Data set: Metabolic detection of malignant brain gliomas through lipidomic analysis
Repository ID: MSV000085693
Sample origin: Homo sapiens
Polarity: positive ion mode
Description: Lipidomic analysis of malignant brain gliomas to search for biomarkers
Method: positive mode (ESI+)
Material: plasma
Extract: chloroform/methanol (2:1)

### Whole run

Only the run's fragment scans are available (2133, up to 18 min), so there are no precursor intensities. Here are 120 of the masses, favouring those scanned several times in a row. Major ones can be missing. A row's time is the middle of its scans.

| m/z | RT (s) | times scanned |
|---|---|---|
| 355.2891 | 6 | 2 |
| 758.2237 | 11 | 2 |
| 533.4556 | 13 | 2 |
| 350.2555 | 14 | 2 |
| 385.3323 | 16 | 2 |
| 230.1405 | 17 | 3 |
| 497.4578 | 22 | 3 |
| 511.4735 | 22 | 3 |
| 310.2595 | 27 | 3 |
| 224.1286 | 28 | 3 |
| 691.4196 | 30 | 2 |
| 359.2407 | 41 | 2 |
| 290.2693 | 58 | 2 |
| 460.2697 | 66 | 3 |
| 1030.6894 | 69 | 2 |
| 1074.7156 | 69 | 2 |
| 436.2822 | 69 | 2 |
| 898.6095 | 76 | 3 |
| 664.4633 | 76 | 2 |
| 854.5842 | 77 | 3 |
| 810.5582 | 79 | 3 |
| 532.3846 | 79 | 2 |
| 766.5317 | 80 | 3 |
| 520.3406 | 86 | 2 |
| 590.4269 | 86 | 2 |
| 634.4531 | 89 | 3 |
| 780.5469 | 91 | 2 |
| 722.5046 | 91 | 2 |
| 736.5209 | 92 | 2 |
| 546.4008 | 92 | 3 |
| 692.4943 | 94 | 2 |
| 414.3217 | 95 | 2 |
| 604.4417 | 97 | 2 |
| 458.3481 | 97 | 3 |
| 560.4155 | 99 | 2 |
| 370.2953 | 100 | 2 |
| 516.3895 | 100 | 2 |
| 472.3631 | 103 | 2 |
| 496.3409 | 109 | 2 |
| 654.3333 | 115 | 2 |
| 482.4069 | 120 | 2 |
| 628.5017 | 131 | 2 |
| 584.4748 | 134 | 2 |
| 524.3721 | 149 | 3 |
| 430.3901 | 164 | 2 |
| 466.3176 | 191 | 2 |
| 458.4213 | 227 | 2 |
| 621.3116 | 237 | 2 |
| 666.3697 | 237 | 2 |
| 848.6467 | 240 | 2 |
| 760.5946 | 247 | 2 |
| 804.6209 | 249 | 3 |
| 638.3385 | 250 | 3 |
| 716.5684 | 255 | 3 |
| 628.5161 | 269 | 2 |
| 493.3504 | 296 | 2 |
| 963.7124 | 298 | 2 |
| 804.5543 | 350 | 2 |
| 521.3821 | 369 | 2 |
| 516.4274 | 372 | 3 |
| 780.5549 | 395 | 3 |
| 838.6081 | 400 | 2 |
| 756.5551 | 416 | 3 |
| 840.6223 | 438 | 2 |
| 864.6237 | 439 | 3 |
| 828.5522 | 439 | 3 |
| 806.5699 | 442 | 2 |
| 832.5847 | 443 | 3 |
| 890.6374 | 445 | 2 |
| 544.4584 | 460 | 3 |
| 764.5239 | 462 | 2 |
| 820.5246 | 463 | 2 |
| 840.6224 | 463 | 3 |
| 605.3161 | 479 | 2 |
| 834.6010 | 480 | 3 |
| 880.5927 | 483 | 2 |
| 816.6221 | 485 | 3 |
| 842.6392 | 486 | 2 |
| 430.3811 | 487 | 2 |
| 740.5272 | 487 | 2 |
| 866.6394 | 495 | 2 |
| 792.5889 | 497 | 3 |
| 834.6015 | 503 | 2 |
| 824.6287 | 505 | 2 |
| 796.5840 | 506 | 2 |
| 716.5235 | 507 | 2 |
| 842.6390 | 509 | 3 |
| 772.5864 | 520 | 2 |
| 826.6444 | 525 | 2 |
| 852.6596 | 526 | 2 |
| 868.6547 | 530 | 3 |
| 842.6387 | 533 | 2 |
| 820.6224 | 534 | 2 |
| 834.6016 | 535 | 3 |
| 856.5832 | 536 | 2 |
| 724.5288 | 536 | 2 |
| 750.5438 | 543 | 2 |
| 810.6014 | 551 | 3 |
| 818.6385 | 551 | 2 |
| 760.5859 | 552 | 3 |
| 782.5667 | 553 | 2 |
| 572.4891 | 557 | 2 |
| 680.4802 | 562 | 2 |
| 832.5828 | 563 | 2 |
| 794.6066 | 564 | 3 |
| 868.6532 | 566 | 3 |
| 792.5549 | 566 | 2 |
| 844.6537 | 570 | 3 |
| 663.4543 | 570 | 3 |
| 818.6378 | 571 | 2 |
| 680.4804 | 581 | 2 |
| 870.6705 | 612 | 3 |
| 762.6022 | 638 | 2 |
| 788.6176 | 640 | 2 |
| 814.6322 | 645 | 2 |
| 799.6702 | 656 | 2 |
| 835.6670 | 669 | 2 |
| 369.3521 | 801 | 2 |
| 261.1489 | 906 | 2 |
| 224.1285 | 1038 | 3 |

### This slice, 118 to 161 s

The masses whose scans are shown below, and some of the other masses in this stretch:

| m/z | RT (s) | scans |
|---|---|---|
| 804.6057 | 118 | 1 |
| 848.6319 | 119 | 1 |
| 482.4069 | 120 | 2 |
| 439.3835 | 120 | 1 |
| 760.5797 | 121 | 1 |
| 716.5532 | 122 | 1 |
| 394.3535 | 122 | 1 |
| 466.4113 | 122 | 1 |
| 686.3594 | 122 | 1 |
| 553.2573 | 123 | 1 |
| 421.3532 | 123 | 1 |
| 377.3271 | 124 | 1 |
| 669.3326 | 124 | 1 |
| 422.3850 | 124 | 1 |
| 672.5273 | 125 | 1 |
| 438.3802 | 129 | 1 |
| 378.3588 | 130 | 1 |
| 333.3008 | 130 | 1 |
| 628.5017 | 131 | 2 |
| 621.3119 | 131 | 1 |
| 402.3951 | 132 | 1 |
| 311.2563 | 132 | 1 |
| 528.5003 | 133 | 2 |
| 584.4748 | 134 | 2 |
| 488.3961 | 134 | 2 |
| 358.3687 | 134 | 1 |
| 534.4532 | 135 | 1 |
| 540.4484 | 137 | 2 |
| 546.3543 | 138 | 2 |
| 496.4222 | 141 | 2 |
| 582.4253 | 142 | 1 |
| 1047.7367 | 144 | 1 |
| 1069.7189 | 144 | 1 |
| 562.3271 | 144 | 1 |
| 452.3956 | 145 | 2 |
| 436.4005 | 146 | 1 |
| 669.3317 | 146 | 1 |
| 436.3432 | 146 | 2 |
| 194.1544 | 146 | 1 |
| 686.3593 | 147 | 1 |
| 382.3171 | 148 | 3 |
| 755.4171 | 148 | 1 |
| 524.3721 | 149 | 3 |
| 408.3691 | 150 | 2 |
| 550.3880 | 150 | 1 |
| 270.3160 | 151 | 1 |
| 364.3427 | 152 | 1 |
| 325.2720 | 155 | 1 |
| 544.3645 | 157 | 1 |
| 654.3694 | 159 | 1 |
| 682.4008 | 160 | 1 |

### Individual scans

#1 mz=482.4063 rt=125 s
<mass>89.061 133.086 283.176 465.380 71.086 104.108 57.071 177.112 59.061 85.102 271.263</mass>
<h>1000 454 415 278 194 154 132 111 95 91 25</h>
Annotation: C25H56NO7+; most likely C25H52O7 as [M+NH4]+. No structure assigned. Estimated probability 0.88. Class: Organooxygen compounds.
Assigned peaks:
57.071: C4H9+
71.086: C5H11+
85.102: C6H13+
283.176: C12H27O7+
465.380: C25H53O7+ (loss of NH3)
Ranked candidates for C25H52O7 [M+NH4]+:
CCCCCCCCCCCCCOCCOCCOCCOCCOCCOCCO: 0.28
CCCCCCCCCCCC(C)OCCOCCOCCOCCOCCOCCO (in silico): 0.06
not listed: 0.66

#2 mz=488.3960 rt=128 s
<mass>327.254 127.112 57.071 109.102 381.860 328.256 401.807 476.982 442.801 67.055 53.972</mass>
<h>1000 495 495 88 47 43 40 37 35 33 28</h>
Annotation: Best ion formula, uncertain: C27H54NO6+.
Assigned peaks:
57.071: C4H9+
109.102: C8H13+
127.112: C8H15O+
327.254: C19H35O4+

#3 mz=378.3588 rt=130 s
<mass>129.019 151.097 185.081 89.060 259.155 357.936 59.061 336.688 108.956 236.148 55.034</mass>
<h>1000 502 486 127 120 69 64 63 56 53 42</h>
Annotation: Best ion formula, uncertain: C21H48NO4+.

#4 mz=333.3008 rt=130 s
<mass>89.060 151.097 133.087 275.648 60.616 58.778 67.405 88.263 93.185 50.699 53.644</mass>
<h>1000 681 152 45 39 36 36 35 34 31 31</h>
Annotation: [M+H]+ of C19H40O4; probably 2-[2-(2-tridecoxyethoxy)ethoxy]ethanol, CCCCCCCCCCCCCOCCOCCOCCO or a near isomer. Estimated probability 0.70. Class: Organooxygen compounds.
Assigned peaks:
151.097: C6H15O4+

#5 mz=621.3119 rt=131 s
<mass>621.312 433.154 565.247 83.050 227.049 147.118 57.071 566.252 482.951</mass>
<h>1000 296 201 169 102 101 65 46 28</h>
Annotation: Best ion formula, uncertain: C33H51O7P2+.

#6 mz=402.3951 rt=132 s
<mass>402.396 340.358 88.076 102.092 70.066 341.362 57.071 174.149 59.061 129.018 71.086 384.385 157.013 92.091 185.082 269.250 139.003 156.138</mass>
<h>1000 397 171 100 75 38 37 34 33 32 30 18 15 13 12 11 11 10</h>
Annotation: [M+H]+ of C24H51NO3; a weak lead is 2-[2-(2-hydroxyethoxy)ethyl-octadecylamino]ethanol, CCCCCCCCCCCCCCCCCCN(CCO)CCOCCO or something close to it. Estimated probability 0.62. Class: Organonitrogen compounds.
Assigned peaks:
57.071: C4H9+
70.066: C4H8N+
71.086: C5H11+
88.076: C4H10NO+
102.092: C5H12NO+
174.149: C9H20NO2+
340.358: C22H46NO+ (loss of C2H6O2)
384.385: C24H50NO2+ (loss of H2O)
402.396: C24H52NO3+ precursor

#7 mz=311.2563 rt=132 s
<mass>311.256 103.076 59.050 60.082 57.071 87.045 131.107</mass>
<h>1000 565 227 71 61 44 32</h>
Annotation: By mass alone: 131.107 C7H15O2+, 103.076 C5H11O2+, 87.045 C4H7O2+, 59.050 C3H7O+, 57.071 C4H9+. Formula: undetermined. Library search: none.

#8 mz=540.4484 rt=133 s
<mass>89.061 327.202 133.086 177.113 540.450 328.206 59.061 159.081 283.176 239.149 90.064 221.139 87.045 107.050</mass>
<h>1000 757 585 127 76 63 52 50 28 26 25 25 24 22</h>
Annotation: [M+NH4]+ of C28H58O8; a weak lead is CCCCCCCCCCCCCCOCCOCCOCCOCCOCCOCCOCCO or something close to it. Estimated probability 0.61. Class: Organooxygen compounds.
Assigned peaks:
159.081: C11H11O+
327.202: C14H31O8+
540.450: C28H62NO8+ precursor

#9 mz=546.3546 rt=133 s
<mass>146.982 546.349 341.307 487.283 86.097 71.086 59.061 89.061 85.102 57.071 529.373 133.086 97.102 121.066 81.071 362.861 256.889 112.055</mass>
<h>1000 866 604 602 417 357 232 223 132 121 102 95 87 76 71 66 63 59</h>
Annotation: Precursor loses C3H9N to 487.283. Formula candidates: C26H54NNaO7P+, score 0.65. Top candidate: [M+Na]+ of C26H54NO7P. Assuming C26H54NNaO7P+: fragment formulas: 487.283 C23H45NaO7P+, 341.307 C21H41O3+, 146.982 C2H5NaO4P+, 121.066 C8H9O+, 97.102 C7H13+, 86.097 C5H12N+, 85.102 C6H13+, 81.071 C6H9+, 71.086 C5H11+, 57.071 C4H9+. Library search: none.

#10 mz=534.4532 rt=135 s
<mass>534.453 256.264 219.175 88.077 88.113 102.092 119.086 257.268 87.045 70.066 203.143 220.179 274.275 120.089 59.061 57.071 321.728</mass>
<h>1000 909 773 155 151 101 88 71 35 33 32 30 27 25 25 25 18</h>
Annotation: By mass alone: 119.086 C9H11+, 102.092 C5H12NO+, 88.113 C5H14N+, 88.077 C4H10NO+. Formula: undetermined. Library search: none.

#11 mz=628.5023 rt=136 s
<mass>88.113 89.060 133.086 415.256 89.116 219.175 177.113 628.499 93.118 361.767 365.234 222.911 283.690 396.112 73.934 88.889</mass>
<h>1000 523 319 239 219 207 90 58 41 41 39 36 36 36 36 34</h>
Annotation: Best ion formula, uncertain: C32H70NO10+. Estimated probability 0.64.
Assigned peaks:
89.060: C4H9O2+
133.086: C6H13O3+
177.113: C8H17O4+
219.175: C15H23O+
415.256: C18H39O10+
628.499: C32H70NO10+ precursor

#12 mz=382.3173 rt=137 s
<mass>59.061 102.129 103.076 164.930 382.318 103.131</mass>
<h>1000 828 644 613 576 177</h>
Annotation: By mass alone: 103.076 C5H11O2+, 102.129 C6H16N+, 59.061 C2H7N2+. Formula: undetermined. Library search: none.

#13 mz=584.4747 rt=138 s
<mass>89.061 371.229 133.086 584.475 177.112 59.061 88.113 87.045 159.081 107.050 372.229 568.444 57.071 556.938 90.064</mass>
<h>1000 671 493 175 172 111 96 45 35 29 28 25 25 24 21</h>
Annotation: [M+NH4]+ of C30H62O9; a weak lead is CCCCCCCCCCCCCCOCCOCCOCCOCCOCCOCCOCCOCCO or something close to it. Estimated probability 0.59. Class: Organooxygen compounds.
Assigned peaks:
87.045: C4H7O2+
89.061: C4H9O2+
133.086: C6H13O3+
177.112: C8H17O4+
371.229: C16H35O9+
584.475: C30H66NO9+ precursor

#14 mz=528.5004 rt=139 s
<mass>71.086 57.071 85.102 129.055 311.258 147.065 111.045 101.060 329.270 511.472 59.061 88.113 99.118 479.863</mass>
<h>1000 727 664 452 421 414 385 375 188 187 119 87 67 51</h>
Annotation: C32H66NO4+; most likely C32H62O4 as [M+NH4]+. No structure assigned. Estimated probability 0.89. Class: Fatty Acyls.
Assigned peaks:
57.071: C4H9+
71.086: C5H11+
85.102: C6H13+
99.118: C7H15+
101.060: C5H9O2+
111.045: C6H7O2+
129.055: C6H9O3+
147.065: C6H11O4+
329.270: C19H37O4+
Ranked candidates for C32H62O4 [M+NH4]+:
bis(11-methyldodecyl) hexanedioate, CC(C)CCCCCCCCCCOC(=O)CCCCC(=O)OCCCCCCCCCCC(C)C: 0.16
ditridecyl hexanedioate, CCCCCCCCCCCCCOC(=O)CCCCC(=O)OCCCCCCCCCCCCC: 0.12
not listed: 0.72

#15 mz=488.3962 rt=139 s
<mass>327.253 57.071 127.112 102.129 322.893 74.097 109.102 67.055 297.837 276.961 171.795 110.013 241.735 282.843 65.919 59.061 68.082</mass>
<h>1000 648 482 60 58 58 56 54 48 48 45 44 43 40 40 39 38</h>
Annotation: By mass alone: 127.112 C8H15O+, 109.102 C8H13+, 102.129 C6H16N+, 74.097 C4H12N+, 67.055 C5H7+, 57.071 C4H9+. Formula: undetermined. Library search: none.

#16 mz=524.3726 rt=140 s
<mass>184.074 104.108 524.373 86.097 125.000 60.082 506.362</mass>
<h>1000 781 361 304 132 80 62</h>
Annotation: Fragments are those of a lysophosphatidylcholine. Mass fits LPC 18:0, C26H54NO7P, as [M+H]+. The spectrum gives chain length, not branching or attachment site.
Assigned peaks:
60.082: C3H10N+
86.097: C5H12N+
104.108: C5H14NO+
125.000: C2H6O4P+
184.074: C5H15NO4P+
506.362: C26H53NO6P+ (loss of H2O)
524.373: C26H55NO7P+ precursor

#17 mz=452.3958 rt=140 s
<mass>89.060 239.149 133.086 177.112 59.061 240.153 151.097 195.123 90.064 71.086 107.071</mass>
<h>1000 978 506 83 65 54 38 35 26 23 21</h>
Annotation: [M+NH4]+ of C24H50O6; probably CCCCCCCCCCCCCCOCCOCCOCCOCCOCCO or a near isomer. Estimated probability 0.75. Class: Organooxygen compounds.
Assigned peaks:
239.149: C10H23O6+

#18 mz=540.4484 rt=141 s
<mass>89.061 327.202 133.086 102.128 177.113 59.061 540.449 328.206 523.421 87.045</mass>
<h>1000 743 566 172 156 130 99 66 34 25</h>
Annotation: [M+NH4]+ of C28H58O8; a weak lead is CCCCCCCCCCCCCCOCCOCCOCCOCCOCCOCCOCCO or something close to it. Estimated probability 0.60. Class: Organooxygen compounds.

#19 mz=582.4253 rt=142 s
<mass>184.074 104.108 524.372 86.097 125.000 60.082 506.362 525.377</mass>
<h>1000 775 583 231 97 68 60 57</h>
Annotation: By mass alone: 104.108 C5H14NO+, 86.097 C5H12N+, 60.082 C3H10N+. Often a marker: 104.108 (choline); isomers are possible. Formula: undetermined. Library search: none.

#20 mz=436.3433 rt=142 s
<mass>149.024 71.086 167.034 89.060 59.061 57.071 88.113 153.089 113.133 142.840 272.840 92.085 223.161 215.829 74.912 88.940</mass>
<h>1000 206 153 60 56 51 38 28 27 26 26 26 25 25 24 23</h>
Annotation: C26H46NO4+; most likely C26H42O4 as [M+NH4]+. No structure assigned. Estimated probability 0.91. Class: Benzene and substituted derivatives.
Assigned peaks:
57.071: C4H9+
71.086: C5H11+
149.024: C8H5O3+
167.034: C8H7O4+
Ranked candidates for C26H42O4 [M+NH4]+:
Dinonyl phthalate, CCCCCCCCCOC(=O)c1ccccc1C(=O)OCCCCCCCCC: 0.11
Octyl decyl phthalate, CCCCCCCCCCOC(=O)c1ccccc1C(=O)OCCCCCCCC: 0.05
1-O-heptyl 2-O-undecyl benzene-1,2-dicarboxylate, CCCCCCCCCCCOC(=O)c1ccccc1C(=O)OCCCCCCC: 0.04
bis(2-ethylheptyl) benzene-1,2-dicarboxylate, CCCCCC(CC)COC(=O)c1ccccc1C(=O)OCC(CC)CCCCC: 0.03
not listed: 0.77

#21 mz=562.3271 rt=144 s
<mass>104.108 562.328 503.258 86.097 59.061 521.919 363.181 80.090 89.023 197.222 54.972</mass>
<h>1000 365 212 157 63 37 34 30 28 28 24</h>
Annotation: Comes out with scan 16, and the two masses fit one molecule, C26H54NO7P, as [M+H]+ there and [M+K]+ here. Tentatively the lipid LPC 18:0 (C26H54NO7P, [M+K]+). Estimated probability 0.56.
Assigned peaks:
86.097: C5H12N+
104.108: C5H14NO+
503.258: C23H45KO7P+ (loss of C3H9N)
562.328: C26H54KNO7P+ precursor

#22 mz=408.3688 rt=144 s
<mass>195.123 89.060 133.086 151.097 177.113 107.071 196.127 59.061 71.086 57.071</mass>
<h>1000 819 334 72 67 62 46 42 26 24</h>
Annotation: [M+NH4]+ of C22H46O5; a weak lead is 2-[2-[2-(2-tetradecoxyethoxy)ethoxy]ethoxy]ethanol, CCCCCCCCCCCCCCOCCOCCOCCOCCO or something close to it. Estimated probability 0.64. Class: Organooxygen compounds.
Assigned peaks:
107.071: C4H11O3+
151.097: C6H15O4+
195.123: C8H19O5+

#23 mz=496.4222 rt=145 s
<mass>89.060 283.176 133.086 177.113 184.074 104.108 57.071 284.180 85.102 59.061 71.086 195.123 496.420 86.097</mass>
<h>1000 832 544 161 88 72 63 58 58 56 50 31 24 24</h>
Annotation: C26H58NO7+; most likely C26H54O7 as [M+NH4]+. No structure assigned. Estimated probability 0.90. Class: Organooxygen compounds.
Assigned peaks:
57.071: C4H9+
71.086: C5H11+
85.102: C6H13+
283.176: C12H27O7+
496.420: C26H58NO7+ precursor

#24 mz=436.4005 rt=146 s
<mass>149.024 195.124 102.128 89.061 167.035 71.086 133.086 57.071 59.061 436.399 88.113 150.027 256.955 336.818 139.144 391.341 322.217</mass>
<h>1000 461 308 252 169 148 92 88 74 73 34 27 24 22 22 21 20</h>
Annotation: Best ion formula, uncertain: C24H54NO5+.

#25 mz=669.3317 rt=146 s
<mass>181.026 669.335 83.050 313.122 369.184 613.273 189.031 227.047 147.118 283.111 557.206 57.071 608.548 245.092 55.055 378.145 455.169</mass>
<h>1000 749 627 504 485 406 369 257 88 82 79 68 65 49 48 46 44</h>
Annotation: C34H55O9P2+; most likely C34H54O9P2 as [M+H]+. No structure assigned. Estimated probability 0.84.
Assigned peaks:
55.055: C4H7+
57.071: C4H9+
83.050: C5H7O+
147.118: C11H15+
181.026: C5H10O5P+
283.111: C14H20O4P+
313.122: C15H22O5P+
369.184: C19H30O5P+
613.273: C30H47O9P2+ (loss of C4H8)
669.335: C34H55O9P2+ precursor
Ranked candidates for C34H54O9P2 [M+H]+:
COP(=O)(OCC1(CO)COP(=O)(Oc2ccc(C(C)(C)C)cc2C(C)(C)C)OC1)Oc1ccc(C(C)(C)C)cc1C(C)(C)C (in silico): 0.19
not listed: 0.81

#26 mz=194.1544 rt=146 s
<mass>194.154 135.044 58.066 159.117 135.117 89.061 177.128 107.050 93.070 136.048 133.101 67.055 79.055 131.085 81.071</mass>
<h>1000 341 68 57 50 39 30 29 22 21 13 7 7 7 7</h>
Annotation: C12H20NO+; most likely C12H19NO as [M+H]+. No structure assigned.

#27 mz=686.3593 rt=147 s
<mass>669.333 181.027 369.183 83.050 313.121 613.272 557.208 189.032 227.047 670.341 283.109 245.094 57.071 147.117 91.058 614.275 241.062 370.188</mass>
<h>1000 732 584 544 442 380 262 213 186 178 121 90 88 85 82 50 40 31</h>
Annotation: Elutes with scan 25, and together they fit one molecule, C34H54O9P2, as [M+H]+ there and [M+NH4]+ here. The ion is then C34H58NO9P2+.
Assigned peaks:
57.071: C4H9+
83.050: C5H7O+
147.117: C11H15+
181.027: C5H10O5P+
189.032: C7H10O4P+
245.094: C11H18O4P+
313.121: C15H22O5P+
369.183: C19H30O5P+
557.208: C26H39O9P2+
613.272: C30H47O9P2+ (loss of C4H11N)
670.341: C34H56O9P2+•

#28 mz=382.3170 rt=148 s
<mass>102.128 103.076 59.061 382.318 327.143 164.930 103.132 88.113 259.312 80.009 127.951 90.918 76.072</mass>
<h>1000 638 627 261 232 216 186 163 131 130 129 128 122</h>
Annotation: By mass alone: 103.076 C5H11O2+, 102.128 C6H16N+, 88.113 C5H14N+, 59.061 C2H7N2+. Formula: undetermined. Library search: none.

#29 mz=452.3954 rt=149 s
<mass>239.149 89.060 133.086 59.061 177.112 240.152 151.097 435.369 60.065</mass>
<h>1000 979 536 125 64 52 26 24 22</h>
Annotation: Ion formula C24H54NO6+; adduct and structure open. Estimated probability 0.99. Class: Organooxygen compounds.

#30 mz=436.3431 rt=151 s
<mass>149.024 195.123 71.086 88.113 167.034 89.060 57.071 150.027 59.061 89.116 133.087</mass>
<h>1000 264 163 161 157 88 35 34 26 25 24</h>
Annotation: C26H46NO4+; most likely C26H42O4 as [M+NH4]+. No structure assigned. Estimated probability 0.85. Class: Benzene and substituted derivatives.
Assigned peaks:
71.086: C5H11+
149.024: C8H5O3+
167.034: C8H7O4+

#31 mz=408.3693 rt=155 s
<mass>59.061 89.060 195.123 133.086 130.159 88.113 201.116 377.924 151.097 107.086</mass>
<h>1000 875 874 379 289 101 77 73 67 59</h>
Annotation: Best ion formula, uncertain: C22H50NO5+. Estimated probability 0.88. Class: Organooxygen compounds.
Assigned peaks:
107.086: C8H11+
151.097: C6H15O4+
195.123: C8H19O5+

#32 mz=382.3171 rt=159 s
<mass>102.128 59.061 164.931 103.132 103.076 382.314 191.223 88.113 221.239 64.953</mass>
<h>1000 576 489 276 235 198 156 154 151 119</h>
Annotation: By mass alone: 103.076 C5H11O2+, 102.128 C6H16N+, 88.113 C5H14N+, 59.061 C2H7N2+. Formula: undetermined. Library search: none.

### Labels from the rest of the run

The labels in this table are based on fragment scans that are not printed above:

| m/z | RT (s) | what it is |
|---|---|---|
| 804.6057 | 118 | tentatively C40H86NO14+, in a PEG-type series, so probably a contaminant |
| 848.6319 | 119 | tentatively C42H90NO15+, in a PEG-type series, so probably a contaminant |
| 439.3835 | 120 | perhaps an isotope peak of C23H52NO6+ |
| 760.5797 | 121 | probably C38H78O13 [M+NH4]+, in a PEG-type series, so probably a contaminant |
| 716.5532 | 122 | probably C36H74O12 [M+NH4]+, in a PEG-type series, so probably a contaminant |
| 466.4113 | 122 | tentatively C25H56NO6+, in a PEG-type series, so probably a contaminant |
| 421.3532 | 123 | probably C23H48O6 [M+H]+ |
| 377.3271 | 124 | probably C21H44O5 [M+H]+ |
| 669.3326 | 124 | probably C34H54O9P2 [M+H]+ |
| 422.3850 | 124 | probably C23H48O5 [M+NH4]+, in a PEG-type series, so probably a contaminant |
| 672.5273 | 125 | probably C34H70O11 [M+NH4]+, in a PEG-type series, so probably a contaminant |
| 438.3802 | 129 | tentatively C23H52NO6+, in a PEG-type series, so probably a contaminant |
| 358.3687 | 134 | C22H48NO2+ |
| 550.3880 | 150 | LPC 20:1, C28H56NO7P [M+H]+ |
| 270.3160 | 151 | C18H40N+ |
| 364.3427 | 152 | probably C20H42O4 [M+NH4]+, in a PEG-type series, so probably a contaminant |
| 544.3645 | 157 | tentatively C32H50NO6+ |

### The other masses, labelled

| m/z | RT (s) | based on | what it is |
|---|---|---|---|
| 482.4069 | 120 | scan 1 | probably C25H52O7 [M+NH4]+, in a PEG-type series, so probably a contaminant |
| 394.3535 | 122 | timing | probably [M+NH4]+ of the molecule that gives 377.3271 (C21H44O5) |
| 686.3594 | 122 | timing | probably [M+NH4]+ of the molecule that gives 669.3326 (C34H54O9P2) |
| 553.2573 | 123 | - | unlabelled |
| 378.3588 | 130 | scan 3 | tentatively C21H48NO4+, in a PEG-type series, so probably a contaminant |
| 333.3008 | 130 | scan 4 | likely 2-[2-(2-tridecoxyethoxy)ethoxy]ethanol or an isomer, C19H40O4 [M+H]+, usually a lab contaminant |
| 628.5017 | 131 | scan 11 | tentatively C32H70NO10+, in a PEG-type series, so probably a contaminant |
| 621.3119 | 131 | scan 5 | tentatively C33H51O7P2+ |
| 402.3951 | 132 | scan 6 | tentatively 2-[2-(2-hydroxyethoxy)ethyl-octadecylamino]ethanol or an isomer, C24H51NO3 [M+H]+, usually a lab contaminant |
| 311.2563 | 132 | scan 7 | unlabelled |
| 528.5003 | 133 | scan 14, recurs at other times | probably C32H62O4 [M+NH4]+ (perhaps background, or a peak's tail) |
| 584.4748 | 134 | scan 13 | tentatively CCCCCCCCCCCCCCOCCOCCOCCOCCOCCOCCOCCOCCO or an isomer, C30H62O9 [M+NH4]+, usually a lab contaminant |
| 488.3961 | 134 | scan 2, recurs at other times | tentatively C27H54NO6+ (perhaps background, or a peak's tail) |
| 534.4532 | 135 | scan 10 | unlabelled |
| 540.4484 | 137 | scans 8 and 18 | tentatively CCCCCCCCCCCCCCOCCOCCOCCOCCOCCOCCOCCO or an isomer, C28H58O8 [M+NH4]+, usually a lab contaminant |
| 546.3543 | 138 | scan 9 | unlabelled |
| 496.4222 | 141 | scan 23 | probably C26H54O7 [M+NH4]+, in a PEG-type series, so probably a contaminant |
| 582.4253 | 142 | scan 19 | unlabelled |
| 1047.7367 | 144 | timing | probably [2M+H]+ of the molecule that gives 524.3721 (LPC 18:0) |
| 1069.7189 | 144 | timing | probably [2M+Na]+ of the molecule that gives 524.3721 (LPC 18:0) |
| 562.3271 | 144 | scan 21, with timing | probably [M+K]+ of the molecule that gives 524.3721 (LPC 18:0) |
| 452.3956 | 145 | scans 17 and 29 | likely CCCCCCCCCCCCCCOCCOCCOCCOCCOCCO or an isomer, C24H50O6 [M+NH4]+, usually a lab contaminant |
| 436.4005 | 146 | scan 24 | tentatively C24H54NO5+ |
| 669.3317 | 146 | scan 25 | probably C34H54O9P2 [M+H]+ |
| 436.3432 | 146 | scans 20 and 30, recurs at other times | probably C26H42O4 [M+NH4]+ (perhaps background, or a peak's tail) |
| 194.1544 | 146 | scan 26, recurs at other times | probably C12H19NO [M+H]+ (perhaps background, or a peak's tail) |
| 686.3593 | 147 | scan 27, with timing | probably [M+NH4]+ of the molecule that gives 669.3317 (C34H54O9P2) |
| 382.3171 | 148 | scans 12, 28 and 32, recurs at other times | unlabelled (perhaps background, or a peak's tail) |
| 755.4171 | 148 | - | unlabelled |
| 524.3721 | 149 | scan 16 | LPC 18:0, C26H54NO7P [M+H]+ |
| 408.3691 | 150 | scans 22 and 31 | tentatively 2-[2-[2-(2-tetradecoxyethoxy)ethoxy]ethoxy]ethanol or an isomer, C22H46O5 [M+NH4]+, usually a lab contaminant |
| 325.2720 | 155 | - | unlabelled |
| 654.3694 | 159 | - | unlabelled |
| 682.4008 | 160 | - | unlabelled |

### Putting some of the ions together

- At 124 s, 2 masses probably come from one molecule, C21H44O5: 377.3271 [M+H]+ and 394.3535 [M+NH4]+.
- At 124 s, 2 masses probably come from one molecule, C34H54O9P2: 669.3326 [M+H]+ and 686.3594 [M+NH4]+.
- At 146 s, 2 masses probably come from one molecule, C34H54O9P2: 669.3317 [M+H]+ and 686.3593 [M+NH4]+.
- At 149 s, 4 masses probably come from one molecule, LPC 18:0 (C26H54NO7P): 524.3721 [M+H]+, 562.3271 [M+K]+, 1047.7367 [2M+H]+ and 1069.7189 [2M+Na]+.